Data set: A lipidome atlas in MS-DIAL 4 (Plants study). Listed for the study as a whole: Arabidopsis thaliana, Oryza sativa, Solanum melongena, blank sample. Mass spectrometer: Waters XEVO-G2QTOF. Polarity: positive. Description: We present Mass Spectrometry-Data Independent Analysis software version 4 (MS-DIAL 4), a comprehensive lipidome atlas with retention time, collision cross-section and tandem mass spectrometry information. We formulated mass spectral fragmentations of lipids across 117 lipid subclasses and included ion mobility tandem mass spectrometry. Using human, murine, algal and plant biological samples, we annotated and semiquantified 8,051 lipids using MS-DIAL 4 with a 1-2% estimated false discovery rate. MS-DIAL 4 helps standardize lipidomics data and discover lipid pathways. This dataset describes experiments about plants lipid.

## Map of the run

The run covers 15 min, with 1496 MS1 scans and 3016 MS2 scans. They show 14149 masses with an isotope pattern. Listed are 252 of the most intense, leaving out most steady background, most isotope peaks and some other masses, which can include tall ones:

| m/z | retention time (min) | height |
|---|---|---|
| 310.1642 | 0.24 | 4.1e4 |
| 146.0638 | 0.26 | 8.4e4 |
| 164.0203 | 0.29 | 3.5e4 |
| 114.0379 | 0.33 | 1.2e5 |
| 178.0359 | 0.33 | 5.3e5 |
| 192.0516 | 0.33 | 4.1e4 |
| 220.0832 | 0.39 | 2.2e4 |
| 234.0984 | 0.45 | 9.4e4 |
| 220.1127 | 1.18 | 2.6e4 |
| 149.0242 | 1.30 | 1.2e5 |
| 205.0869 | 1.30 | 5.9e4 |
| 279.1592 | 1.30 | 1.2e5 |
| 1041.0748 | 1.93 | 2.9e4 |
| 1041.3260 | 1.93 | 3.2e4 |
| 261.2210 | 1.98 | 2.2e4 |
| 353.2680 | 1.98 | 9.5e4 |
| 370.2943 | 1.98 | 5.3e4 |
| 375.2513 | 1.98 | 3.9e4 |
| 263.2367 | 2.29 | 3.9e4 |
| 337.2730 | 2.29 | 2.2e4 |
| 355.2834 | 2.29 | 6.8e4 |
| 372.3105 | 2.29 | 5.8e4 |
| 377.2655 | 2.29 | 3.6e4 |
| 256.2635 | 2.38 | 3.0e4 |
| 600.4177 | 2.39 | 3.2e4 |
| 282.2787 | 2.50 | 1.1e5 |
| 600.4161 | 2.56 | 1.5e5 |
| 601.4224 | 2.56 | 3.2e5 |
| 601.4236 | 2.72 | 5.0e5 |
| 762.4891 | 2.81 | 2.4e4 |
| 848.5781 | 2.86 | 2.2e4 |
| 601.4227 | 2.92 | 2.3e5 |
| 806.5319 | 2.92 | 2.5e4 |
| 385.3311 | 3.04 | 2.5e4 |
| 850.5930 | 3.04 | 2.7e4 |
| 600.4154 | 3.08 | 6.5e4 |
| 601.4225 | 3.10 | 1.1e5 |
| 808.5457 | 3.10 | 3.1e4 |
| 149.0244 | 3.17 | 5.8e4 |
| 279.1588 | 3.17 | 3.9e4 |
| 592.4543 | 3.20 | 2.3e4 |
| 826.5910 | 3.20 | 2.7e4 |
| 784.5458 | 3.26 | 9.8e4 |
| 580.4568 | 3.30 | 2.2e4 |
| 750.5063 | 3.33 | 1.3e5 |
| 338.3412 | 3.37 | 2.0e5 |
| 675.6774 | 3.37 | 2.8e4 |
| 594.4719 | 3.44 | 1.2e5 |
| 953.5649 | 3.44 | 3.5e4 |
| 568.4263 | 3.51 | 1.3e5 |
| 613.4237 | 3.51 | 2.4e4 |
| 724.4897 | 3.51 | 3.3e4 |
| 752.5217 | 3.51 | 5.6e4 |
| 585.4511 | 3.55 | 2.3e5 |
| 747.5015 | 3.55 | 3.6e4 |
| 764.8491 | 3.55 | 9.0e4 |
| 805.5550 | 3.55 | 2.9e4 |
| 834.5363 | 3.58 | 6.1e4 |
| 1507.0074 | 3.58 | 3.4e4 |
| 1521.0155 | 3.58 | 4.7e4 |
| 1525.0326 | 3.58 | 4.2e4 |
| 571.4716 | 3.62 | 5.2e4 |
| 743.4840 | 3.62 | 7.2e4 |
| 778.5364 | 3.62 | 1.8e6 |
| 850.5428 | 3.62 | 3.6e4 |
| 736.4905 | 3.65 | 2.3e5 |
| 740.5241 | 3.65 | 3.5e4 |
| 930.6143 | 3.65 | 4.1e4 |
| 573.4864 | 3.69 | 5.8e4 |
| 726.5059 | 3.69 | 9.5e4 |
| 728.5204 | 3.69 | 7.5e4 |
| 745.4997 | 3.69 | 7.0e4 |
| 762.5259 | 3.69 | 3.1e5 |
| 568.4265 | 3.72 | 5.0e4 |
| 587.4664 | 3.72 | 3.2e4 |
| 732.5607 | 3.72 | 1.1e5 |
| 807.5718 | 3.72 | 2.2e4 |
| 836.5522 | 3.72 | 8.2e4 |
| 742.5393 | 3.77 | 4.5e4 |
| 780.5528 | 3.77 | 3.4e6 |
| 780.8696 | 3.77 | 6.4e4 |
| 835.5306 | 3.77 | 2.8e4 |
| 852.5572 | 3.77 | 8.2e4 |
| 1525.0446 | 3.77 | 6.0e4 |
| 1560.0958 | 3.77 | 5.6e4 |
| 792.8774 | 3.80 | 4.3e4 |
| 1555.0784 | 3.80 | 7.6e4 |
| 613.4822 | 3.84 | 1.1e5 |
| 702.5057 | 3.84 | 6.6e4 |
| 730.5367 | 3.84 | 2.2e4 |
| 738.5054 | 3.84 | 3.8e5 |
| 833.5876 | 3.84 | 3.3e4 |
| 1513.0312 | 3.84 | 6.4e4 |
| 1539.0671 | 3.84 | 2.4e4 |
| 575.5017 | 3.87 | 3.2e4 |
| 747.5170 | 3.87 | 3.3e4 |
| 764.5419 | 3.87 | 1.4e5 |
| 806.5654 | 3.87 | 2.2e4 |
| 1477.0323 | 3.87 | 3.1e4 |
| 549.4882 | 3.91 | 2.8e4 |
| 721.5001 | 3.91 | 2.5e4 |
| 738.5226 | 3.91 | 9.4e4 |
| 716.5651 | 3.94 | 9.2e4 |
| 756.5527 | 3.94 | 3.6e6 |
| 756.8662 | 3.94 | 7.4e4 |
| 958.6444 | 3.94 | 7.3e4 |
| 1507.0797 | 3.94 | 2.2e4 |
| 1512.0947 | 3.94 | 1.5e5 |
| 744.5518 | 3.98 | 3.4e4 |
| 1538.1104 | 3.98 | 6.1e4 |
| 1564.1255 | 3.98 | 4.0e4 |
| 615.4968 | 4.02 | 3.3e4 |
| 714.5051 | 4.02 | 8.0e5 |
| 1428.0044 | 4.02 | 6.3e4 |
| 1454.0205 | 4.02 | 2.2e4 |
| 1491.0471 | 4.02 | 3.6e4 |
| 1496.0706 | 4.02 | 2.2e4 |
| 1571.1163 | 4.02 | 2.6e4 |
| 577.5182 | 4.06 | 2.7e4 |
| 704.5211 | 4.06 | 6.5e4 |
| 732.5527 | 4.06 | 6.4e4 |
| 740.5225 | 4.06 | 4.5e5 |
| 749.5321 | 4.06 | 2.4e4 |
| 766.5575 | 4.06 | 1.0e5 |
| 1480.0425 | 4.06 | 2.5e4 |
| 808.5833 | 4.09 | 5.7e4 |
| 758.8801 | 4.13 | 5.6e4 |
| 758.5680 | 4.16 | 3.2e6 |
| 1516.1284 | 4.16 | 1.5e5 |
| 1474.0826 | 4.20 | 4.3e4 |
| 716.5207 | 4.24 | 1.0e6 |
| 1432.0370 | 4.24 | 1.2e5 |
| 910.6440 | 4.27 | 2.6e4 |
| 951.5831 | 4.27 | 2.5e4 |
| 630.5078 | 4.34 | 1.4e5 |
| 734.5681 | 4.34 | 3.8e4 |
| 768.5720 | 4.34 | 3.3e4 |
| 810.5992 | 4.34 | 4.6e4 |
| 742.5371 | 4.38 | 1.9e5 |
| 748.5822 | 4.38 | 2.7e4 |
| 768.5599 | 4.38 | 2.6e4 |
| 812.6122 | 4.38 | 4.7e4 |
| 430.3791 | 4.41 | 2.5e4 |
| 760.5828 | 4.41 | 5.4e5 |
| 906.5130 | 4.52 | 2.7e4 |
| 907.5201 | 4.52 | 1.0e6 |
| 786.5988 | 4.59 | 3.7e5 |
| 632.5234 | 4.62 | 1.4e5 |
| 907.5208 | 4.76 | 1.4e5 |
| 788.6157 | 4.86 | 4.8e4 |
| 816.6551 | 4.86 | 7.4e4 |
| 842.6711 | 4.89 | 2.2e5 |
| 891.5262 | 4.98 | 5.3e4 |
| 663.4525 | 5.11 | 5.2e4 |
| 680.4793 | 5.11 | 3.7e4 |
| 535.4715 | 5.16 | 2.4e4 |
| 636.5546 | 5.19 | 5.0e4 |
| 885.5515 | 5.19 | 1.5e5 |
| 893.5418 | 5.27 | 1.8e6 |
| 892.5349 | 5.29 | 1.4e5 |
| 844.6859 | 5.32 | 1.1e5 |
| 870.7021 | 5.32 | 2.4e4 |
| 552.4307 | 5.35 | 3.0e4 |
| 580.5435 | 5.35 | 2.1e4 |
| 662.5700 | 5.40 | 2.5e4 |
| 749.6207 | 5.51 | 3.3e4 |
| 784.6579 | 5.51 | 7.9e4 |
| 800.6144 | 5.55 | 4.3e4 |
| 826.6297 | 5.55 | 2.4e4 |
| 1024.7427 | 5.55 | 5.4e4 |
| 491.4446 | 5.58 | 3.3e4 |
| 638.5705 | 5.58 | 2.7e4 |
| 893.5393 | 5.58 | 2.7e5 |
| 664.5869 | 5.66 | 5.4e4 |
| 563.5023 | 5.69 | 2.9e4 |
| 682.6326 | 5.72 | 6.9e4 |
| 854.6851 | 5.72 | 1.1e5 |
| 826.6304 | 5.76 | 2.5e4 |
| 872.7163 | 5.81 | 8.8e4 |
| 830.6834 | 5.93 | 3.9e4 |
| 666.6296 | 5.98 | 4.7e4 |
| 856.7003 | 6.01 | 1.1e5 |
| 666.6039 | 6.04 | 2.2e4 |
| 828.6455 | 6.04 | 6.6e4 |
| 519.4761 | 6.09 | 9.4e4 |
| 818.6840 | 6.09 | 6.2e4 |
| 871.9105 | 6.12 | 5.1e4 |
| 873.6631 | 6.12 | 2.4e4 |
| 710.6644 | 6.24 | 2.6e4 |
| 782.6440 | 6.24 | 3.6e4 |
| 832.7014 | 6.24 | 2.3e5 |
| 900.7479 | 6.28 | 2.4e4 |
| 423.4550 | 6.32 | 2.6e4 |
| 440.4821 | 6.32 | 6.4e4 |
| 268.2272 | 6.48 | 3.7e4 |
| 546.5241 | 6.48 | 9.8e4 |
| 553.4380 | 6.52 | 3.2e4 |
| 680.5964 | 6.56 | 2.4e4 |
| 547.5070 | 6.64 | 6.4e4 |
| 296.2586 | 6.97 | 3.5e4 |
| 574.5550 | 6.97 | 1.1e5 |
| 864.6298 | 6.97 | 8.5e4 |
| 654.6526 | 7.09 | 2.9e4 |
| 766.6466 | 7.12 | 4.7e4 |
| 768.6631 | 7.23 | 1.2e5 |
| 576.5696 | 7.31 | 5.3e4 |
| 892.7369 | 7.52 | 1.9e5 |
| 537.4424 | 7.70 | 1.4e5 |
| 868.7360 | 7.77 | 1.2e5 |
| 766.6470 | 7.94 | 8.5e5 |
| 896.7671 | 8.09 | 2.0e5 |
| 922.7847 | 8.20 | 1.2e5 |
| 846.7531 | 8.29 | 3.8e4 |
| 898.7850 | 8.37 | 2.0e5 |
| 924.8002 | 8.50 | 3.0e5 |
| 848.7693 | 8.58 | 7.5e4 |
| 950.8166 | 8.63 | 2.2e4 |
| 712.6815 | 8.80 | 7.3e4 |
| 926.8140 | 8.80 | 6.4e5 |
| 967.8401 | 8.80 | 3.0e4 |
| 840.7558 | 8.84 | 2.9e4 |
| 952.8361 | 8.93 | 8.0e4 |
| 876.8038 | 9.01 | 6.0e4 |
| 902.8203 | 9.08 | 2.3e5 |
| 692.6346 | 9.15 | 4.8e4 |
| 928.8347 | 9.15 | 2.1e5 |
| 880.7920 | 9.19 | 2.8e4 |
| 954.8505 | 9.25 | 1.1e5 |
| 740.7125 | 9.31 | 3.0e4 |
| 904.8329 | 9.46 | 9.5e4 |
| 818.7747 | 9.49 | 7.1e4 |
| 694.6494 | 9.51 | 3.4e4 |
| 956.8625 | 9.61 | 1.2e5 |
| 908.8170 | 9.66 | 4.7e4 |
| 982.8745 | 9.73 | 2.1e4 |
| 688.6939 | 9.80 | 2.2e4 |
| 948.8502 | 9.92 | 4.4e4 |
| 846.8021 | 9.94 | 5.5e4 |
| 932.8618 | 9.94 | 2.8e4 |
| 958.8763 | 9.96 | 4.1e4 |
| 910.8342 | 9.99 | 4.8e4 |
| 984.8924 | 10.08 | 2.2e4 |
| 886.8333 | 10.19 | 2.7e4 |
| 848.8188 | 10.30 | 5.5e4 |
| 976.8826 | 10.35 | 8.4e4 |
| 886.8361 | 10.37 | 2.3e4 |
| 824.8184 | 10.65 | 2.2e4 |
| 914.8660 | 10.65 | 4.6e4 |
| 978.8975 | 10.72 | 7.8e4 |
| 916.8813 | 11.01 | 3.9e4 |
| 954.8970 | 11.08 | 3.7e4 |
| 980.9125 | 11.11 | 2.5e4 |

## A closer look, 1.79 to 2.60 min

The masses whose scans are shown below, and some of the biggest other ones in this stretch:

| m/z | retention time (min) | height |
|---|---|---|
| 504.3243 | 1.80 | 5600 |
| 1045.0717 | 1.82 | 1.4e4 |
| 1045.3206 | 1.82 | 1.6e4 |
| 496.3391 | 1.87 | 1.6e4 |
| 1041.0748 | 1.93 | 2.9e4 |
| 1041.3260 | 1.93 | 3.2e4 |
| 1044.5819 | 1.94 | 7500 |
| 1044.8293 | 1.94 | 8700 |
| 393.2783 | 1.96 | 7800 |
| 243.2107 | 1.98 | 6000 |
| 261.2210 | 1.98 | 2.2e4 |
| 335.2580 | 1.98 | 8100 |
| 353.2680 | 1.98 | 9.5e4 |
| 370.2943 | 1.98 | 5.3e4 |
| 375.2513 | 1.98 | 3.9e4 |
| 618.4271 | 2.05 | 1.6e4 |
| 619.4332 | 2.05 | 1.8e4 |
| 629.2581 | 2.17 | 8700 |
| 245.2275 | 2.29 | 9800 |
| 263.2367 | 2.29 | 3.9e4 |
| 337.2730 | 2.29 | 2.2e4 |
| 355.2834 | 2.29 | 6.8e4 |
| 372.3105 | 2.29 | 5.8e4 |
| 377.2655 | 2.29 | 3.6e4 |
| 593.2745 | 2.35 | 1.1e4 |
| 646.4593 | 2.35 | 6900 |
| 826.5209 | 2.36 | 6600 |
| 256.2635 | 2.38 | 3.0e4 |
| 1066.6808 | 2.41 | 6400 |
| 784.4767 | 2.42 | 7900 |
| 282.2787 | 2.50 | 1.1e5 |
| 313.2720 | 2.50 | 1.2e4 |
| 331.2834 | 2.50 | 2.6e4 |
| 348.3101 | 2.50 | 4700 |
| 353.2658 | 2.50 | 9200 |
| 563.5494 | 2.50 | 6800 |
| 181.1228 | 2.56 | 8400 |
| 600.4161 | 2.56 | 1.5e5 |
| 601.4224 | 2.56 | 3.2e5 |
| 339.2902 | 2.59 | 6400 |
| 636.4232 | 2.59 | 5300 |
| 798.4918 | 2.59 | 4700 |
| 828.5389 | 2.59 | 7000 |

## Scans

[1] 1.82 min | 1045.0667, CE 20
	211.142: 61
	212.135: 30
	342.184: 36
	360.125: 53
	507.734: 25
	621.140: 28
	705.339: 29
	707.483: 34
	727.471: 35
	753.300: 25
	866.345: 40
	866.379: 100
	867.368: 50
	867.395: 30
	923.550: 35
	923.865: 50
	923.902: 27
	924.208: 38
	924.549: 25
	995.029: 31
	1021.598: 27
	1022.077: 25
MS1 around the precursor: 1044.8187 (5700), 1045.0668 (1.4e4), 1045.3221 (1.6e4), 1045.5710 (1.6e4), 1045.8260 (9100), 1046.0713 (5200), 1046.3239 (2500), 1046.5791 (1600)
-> Reads as multiply charged ion. Another ion of the same compound would help confirm this. Confidence 0.90. The spectrum may be mixed.

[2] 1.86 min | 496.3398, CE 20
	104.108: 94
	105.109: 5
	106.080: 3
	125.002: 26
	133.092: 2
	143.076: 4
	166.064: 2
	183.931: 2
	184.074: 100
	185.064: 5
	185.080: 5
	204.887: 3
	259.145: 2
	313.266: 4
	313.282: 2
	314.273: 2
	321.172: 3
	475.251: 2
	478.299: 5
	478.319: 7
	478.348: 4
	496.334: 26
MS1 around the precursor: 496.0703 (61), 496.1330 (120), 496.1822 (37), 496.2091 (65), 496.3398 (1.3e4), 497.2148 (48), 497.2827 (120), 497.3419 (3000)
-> [M+H]+ of LPC 16:0, C24H50NO7P (rule-based lipid annotation).
Peaks:
- 104.108 C5H14NO+
- 184.074 C5H15NO4P+

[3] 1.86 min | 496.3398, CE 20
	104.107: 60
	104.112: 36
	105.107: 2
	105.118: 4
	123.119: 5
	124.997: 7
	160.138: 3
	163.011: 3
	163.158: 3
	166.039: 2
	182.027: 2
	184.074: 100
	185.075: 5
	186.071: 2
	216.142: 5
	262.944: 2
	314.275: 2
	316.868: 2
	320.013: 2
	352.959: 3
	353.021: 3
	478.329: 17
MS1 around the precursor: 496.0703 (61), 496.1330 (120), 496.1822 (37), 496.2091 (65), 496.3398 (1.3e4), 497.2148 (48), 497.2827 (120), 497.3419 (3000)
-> LPC 16:0, C24H50NO7P, [M+H]+; lysophosphatidylcholine by its class-specific fragments. Branching and the place of the chain on the backbone are not determined.
Peaks:
- 104.107 C5H14NO+
- 184.074 C5H15NO4P+
- 478.329 C24H49NO6P+ (loss of H2O)

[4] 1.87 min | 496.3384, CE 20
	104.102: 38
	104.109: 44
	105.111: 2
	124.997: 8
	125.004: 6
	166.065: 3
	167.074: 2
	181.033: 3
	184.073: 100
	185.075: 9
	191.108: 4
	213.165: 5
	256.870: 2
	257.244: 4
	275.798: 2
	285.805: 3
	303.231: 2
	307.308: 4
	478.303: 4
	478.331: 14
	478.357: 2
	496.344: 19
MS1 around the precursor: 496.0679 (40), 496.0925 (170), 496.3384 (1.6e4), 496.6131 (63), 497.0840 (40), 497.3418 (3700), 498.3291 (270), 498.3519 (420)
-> Level 3: LPC 16:0 | C24H50NO7P | [M+H]+. Branching and the place of the chain on the backbone are not determined.
Peaks:
- 184.073 C5H15NO4P+
- 191.108 C12H15O2+
- 213.165 C16H21+
- 478.331 C24H49NO6P+ (loss of H2O)
- 496.344 C24H51NO7P+ precursor

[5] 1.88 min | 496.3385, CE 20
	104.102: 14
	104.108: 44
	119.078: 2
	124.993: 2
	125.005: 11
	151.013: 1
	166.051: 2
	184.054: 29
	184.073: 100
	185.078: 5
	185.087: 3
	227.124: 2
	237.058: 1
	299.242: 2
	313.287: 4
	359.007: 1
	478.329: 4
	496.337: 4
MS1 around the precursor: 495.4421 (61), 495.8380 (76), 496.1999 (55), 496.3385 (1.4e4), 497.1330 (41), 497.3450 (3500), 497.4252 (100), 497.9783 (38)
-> [M+H]+ of LPC 16:0, C24H50NO7P (rule-based lipid annotation).
Peaks:
- 104.108 C5H14NO+
- 184.073 C5H15NO4P+
- 496.337 C24H51NO7P+ precursor

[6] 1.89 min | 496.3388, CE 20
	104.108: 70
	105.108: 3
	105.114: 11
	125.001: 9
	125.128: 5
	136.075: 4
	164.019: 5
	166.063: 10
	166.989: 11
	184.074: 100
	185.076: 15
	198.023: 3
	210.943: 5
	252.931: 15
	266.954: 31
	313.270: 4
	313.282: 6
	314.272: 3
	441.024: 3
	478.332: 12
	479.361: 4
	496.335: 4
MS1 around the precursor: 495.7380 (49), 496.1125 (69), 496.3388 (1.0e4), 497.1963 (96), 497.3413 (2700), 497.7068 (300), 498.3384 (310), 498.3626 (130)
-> LPC 16:0, C24H50NO7P, [M+H]+; lysophosphatidylcholine by its class-specific fragments.
Peaks:
- 104.108 C5H14NO+
- 125.001 C2H6O4P+
- 166.063 C5H13NO3P+
- 166.989 C7H4O3P+
- 184.074 C5H15NO4P+
- 478.332 C24H49NO6P+ (loss of H2O)

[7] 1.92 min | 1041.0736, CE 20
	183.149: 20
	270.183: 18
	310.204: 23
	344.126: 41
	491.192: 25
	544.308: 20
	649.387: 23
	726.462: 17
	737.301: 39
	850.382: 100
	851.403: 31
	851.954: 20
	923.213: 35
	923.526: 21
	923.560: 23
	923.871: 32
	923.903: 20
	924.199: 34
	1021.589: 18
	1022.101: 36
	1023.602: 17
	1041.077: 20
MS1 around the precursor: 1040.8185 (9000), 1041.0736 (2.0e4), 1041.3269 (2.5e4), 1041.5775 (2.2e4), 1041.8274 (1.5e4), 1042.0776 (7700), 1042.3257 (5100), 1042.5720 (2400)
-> Reads as multiply charged ion. Another ion of the same compound would help confirm this. Confidence 0.90. The spectrum may be mixed.

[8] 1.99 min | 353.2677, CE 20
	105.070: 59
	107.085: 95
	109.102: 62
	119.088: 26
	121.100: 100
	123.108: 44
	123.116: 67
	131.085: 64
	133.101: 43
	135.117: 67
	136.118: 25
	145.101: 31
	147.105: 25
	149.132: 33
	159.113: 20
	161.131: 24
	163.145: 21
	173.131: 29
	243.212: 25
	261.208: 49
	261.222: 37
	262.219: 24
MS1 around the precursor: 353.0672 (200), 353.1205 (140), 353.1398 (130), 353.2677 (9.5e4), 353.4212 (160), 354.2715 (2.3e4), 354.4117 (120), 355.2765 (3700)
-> Likely formula C21H36O4 ([M+H]+, ion C21H37O4+).

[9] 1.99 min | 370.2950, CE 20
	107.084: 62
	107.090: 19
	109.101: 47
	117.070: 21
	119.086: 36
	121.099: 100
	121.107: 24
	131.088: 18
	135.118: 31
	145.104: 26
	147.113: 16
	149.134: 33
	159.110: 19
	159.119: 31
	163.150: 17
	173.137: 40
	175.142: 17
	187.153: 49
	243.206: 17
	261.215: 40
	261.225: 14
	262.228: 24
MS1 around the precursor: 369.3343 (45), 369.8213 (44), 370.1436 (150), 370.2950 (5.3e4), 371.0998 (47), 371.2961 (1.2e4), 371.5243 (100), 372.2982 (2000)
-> Comes out with scan 8, and together they fit one molecule, C21H36O4, as [M+H]+ there and [M+NH4]+ here. The ion is then C21H40NO4+.

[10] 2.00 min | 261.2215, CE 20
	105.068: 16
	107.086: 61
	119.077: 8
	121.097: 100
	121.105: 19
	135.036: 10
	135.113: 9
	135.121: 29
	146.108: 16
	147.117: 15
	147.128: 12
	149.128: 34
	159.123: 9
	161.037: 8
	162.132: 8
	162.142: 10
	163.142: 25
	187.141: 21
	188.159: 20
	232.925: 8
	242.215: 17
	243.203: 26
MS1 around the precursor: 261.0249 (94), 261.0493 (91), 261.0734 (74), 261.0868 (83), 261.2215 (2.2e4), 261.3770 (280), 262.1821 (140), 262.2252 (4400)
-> Comes out with scan 8, whose fragments include this mass, so it may be a piece formed before the scan. Going by this scan only: Ion formula C18H29O+; adduct and structure open. Possibly formed in the source. Much of the strong signal is not assigned to this ion.

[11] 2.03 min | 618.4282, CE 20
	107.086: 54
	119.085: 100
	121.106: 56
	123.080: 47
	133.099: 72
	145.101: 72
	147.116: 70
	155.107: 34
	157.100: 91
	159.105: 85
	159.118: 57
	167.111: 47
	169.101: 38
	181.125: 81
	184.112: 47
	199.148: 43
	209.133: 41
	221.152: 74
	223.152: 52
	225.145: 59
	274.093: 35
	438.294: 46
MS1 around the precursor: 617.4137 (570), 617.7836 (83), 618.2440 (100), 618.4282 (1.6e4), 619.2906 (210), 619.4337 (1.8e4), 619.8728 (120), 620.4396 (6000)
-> Fragments with one fitting formula: 159.118 C12H15+, 145.101 C11H13+, 107.086 C8H11+.

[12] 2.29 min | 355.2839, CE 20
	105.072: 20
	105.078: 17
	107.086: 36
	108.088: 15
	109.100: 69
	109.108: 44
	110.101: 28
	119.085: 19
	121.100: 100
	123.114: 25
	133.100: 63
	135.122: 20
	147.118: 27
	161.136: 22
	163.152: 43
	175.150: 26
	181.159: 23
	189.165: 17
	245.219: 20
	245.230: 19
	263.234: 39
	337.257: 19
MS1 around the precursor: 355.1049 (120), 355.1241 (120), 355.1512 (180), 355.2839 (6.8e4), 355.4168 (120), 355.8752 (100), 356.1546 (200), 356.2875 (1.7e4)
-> Ion formula C21H39O4+; adduct and structure open. Much of the strong signal is not assigned to this ion.

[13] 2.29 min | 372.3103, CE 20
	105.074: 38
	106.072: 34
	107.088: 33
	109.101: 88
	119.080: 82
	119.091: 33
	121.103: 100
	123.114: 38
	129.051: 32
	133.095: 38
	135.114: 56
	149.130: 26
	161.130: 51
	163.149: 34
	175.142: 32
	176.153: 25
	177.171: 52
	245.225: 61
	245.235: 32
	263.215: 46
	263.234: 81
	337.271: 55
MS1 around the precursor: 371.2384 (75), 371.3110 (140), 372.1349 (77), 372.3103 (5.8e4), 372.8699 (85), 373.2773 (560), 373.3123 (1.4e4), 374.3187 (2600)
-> Appears at about the same time as scan 12, and the two masses fit one molecule, C21H38O4, as [M+H]+ there and [M+NH4]+ here. That would make the ion C21H42NO4+.

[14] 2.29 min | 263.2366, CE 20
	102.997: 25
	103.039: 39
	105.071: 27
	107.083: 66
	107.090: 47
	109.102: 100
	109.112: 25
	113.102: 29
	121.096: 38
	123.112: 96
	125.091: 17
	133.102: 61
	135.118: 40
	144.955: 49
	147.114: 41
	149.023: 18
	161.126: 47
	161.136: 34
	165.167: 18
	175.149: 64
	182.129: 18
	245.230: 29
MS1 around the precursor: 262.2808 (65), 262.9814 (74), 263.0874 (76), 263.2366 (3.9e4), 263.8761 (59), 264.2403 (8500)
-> Ion formula C18H31O+; adduct and structure open. Much of the strong signal is not assigned to this ion.

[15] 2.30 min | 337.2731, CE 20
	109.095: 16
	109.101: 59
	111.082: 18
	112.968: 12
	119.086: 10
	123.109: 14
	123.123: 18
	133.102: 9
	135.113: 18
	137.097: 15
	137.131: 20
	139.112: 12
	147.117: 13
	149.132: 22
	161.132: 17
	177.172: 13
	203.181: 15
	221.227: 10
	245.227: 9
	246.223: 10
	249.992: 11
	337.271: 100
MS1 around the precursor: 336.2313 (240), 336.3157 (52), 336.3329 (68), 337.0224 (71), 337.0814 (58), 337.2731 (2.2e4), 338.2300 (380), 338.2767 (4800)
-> Comes out with scan 12, and the two masses fit one molecule, C21H38O4, as [M+H]+ there and [M+H-H2O]+ here. Without that clue: Fragments with one fitting formula: 147.117 C11H15+, 133.102 C10H13+, 119.086 C9H11+, 111.082 C7H11O+.

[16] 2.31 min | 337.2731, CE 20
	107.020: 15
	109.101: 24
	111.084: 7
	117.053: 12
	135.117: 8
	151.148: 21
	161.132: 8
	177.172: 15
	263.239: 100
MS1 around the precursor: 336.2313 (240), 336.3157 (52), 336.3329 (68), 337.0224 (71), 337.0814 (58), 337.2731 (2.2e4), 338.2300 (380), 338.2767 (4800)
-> Elutes with scan 12, and the two masses fit one molecule, C21H38O4, as [M+H]+ there and [M+H-H2O]+ here. So this ion is probably C21H37O3+.
Peaks:
- 109.101 C8H13+
- 151.148 C11H19+ (loss of C10H18O3)
- 263.239 C18H31O+ (loss of C3H6O2)

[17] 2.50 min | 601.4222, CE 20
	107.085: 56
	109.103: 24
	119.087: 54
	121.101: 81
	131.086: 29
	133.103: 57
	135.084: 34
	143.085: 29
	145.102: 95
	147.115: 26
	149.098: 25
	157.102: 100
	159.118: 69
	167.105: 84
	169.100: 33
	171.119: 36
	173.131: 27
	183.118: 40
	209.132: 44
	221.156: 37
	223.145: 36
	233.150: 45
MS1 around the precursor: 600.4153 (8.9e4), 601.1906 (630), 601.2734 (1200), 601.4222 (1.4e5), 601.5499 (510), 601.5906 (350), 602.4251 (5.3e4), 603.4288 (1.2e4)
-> Ion formula C40H57O4+; adduct and structure open. Confidence 1.00.
Peaks:
- 107.085 C8H11+
- 109.103 C8H13+
- 119.087 C9H11+
- 131.086 C10H11+
- 143.085 C11H11+
- 145.102 C11H13+
- 157.102 C12H13+
- 159.118 C12H15+
- 183.118 C14H15+
- 209.132 C16H17+
- 221.156 C14H21O2+

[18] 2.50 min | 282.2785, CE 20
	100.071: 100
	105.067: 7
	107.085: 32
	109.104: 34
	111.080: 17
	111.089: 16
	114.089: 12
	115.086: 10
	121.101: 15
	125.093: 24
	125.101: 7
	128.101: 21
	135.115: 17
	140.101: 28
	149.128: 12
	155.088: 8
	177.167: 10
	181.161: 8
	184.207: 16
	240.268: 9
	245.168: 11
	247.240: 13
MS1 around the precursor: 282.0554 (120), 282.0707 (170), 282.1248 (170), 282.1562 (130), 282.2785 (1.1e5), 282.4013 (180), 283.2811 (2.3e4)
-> Ion formula probably C18H36NO+. Much of the strong signal is not assigned to this ion.

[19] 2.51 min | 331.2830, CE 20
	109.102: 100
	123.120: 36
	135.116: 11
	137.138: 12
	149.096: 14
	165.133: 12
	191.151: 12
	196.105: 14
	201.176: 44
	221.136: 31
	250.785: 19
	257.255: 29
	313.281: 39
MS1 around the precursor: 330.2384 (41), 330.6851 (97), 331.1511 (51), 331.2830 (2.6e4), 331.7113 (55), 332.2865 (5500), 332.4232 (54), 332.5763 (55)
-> Ion formula C19H39O4+; adduct and structure open. Much of the strong signal is not assigned to this ion.

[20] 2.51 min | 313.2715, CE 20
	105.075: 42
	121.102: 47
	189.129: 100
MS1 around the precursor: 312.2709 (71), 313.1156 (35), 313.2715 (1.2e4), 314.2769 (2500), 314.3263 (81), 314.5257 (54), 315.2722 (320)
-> Ion formula probably C19H37O3+. Another ion of the same compound would help confirm this. Much of the strong signal is not assigned to this ion.

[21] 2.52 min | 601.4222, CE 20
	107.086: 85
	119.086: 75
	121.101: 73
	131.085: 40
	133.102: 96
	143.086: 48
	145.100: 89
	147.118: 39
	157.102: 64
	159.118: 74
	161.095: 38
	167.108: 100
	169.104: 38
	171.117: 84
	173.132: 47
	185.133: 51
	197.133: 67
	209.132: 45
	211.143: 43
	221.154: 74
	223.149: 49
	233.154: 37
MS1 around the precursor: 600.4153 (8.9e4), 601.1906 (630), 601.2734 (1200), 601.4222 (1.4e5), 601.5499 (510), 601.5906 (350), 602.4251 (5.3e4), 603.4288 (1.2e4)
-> Ion formula C40H57O4+; adduct and structure open. Confidence 1.00.
Peaks:
- 107.086 C8H11+
- 119.086 C9H11+
- 131.085 C10H11+
- 133.102 C10H13+
- 143.086 C11H11+
- 147.118 C11H15+
- 157.102 C12H13+
- 159.118 C12H15+
- 167.108 C10H15O2+
- 171.117 C13H15+
- 185.133 C14H17+
- 197.133 C15H17+
- 209.132 C16H17+
- 221.154 C14H21O2+
- 223.149 C17H19+
- 233.154 C15H21O2+

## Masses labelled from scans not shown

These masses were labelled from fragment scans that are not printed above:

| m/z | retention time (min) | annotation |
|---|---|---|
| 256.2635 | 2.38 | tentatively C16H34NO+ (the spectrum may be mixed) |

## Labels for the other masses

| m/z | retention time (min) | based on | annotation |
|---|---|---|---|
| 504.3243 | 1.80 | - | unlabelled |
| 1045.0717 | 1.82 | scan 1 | probably a multiply charged ion |
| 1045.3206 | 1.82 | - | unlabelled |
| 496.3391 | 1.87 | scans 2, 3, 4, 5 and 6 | LPC 16:0, C24H50NO7P [M+H]+ |
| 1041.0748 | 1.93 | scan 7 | probably a multiply charged ion |
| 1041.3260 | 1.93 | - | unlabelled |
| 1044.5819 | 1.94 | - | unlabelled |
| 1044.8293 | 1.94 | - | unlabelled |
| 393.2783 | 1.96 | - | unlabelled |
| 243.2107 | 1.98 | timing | probably an in-source fragment of the molecule that gives 353.2680 (C21H36O4) |
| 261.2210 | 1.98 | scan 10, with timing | C18H29O+, probably an in-source fragment of the molecule that gives 353.2680 (C21H36O4) |
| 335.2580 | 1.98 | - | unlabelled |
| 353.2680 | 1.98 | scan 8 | probably C21H36O4 [M+H]+ |
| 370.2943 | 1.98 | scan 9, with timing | probably [M+NH4]+ of the molecule that gives 353.2680 (C21H36O4) |
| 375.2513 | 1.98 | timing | probably [M+Na]+ of the molecule that gives 353.2680 (C21H36O4) |
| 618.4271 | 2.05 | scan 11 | unlabelled |
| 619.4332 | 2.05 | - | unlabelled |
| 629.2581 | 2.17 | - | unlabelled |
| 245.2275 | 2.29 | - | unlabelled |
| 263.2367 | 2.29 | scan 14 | probably C18H31O+ (the spectrum may be mixed) |
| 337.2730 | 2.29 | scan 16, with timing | probably [M+H-H2O]+ of the molecule that gives 355.2834 (C21H38O4) |
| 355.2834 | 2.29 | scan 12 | probably C21H39O4+ (the spectrum may be mixed), which with 377.2655, 372.3105 and 337.2730 fits [M+H]+ of C21H38O4 |
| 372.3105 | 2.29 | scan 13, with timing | probably [M+NH4]+ of the molecule that gives 355.2834 (C21H38O4) |
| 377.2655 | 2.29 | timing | probably [M+Na]+ of the molecule that gives 355.2834 (C21H38O4) |
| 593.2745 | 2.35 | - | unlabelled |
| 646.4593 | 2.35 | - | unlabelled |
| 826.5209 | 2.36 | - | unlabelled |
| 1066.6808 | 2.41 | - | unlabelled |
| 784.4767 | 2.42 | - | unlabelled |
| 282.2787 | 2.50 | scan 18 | tentatively C18H36NO+ (the spectrum may be mixed) |
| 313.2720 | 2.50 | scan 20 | tentatively C19H37O3+ (the spectrum may be mixed) |
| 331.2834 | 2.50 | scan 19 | probably C19H39O4+ (the spectrum may be mixed) |
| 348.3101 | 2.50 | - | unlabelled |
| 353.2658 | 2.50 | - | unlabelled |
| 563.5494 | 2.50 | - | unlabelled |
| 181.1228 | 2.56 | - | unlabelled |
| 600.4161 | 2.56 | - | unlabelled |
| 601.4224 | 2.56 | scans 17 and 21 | C40H57O4+ |
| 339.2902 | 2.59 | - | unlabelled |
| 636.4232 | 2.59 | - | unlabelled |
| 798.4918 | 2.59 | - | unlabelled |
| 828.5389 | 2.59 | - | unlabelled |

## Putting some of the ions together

- At 1.98 min, 5 masses probably come from one molecule, C21H36O4: 353.2680 [M+H]+, 375.2513 [M+Na]+, 370.2943 [M+NH4]+, 243.2107 fragment and 261.2210 fragment.
- At 2.29 min, 4 masses probably come from one molecule, C21H38O4: 355.2834 [M+H]+, 377.2655 [M+Na]+, 372.3105 [M+NH4]+ and 337.2730 [M+H-H2O]+.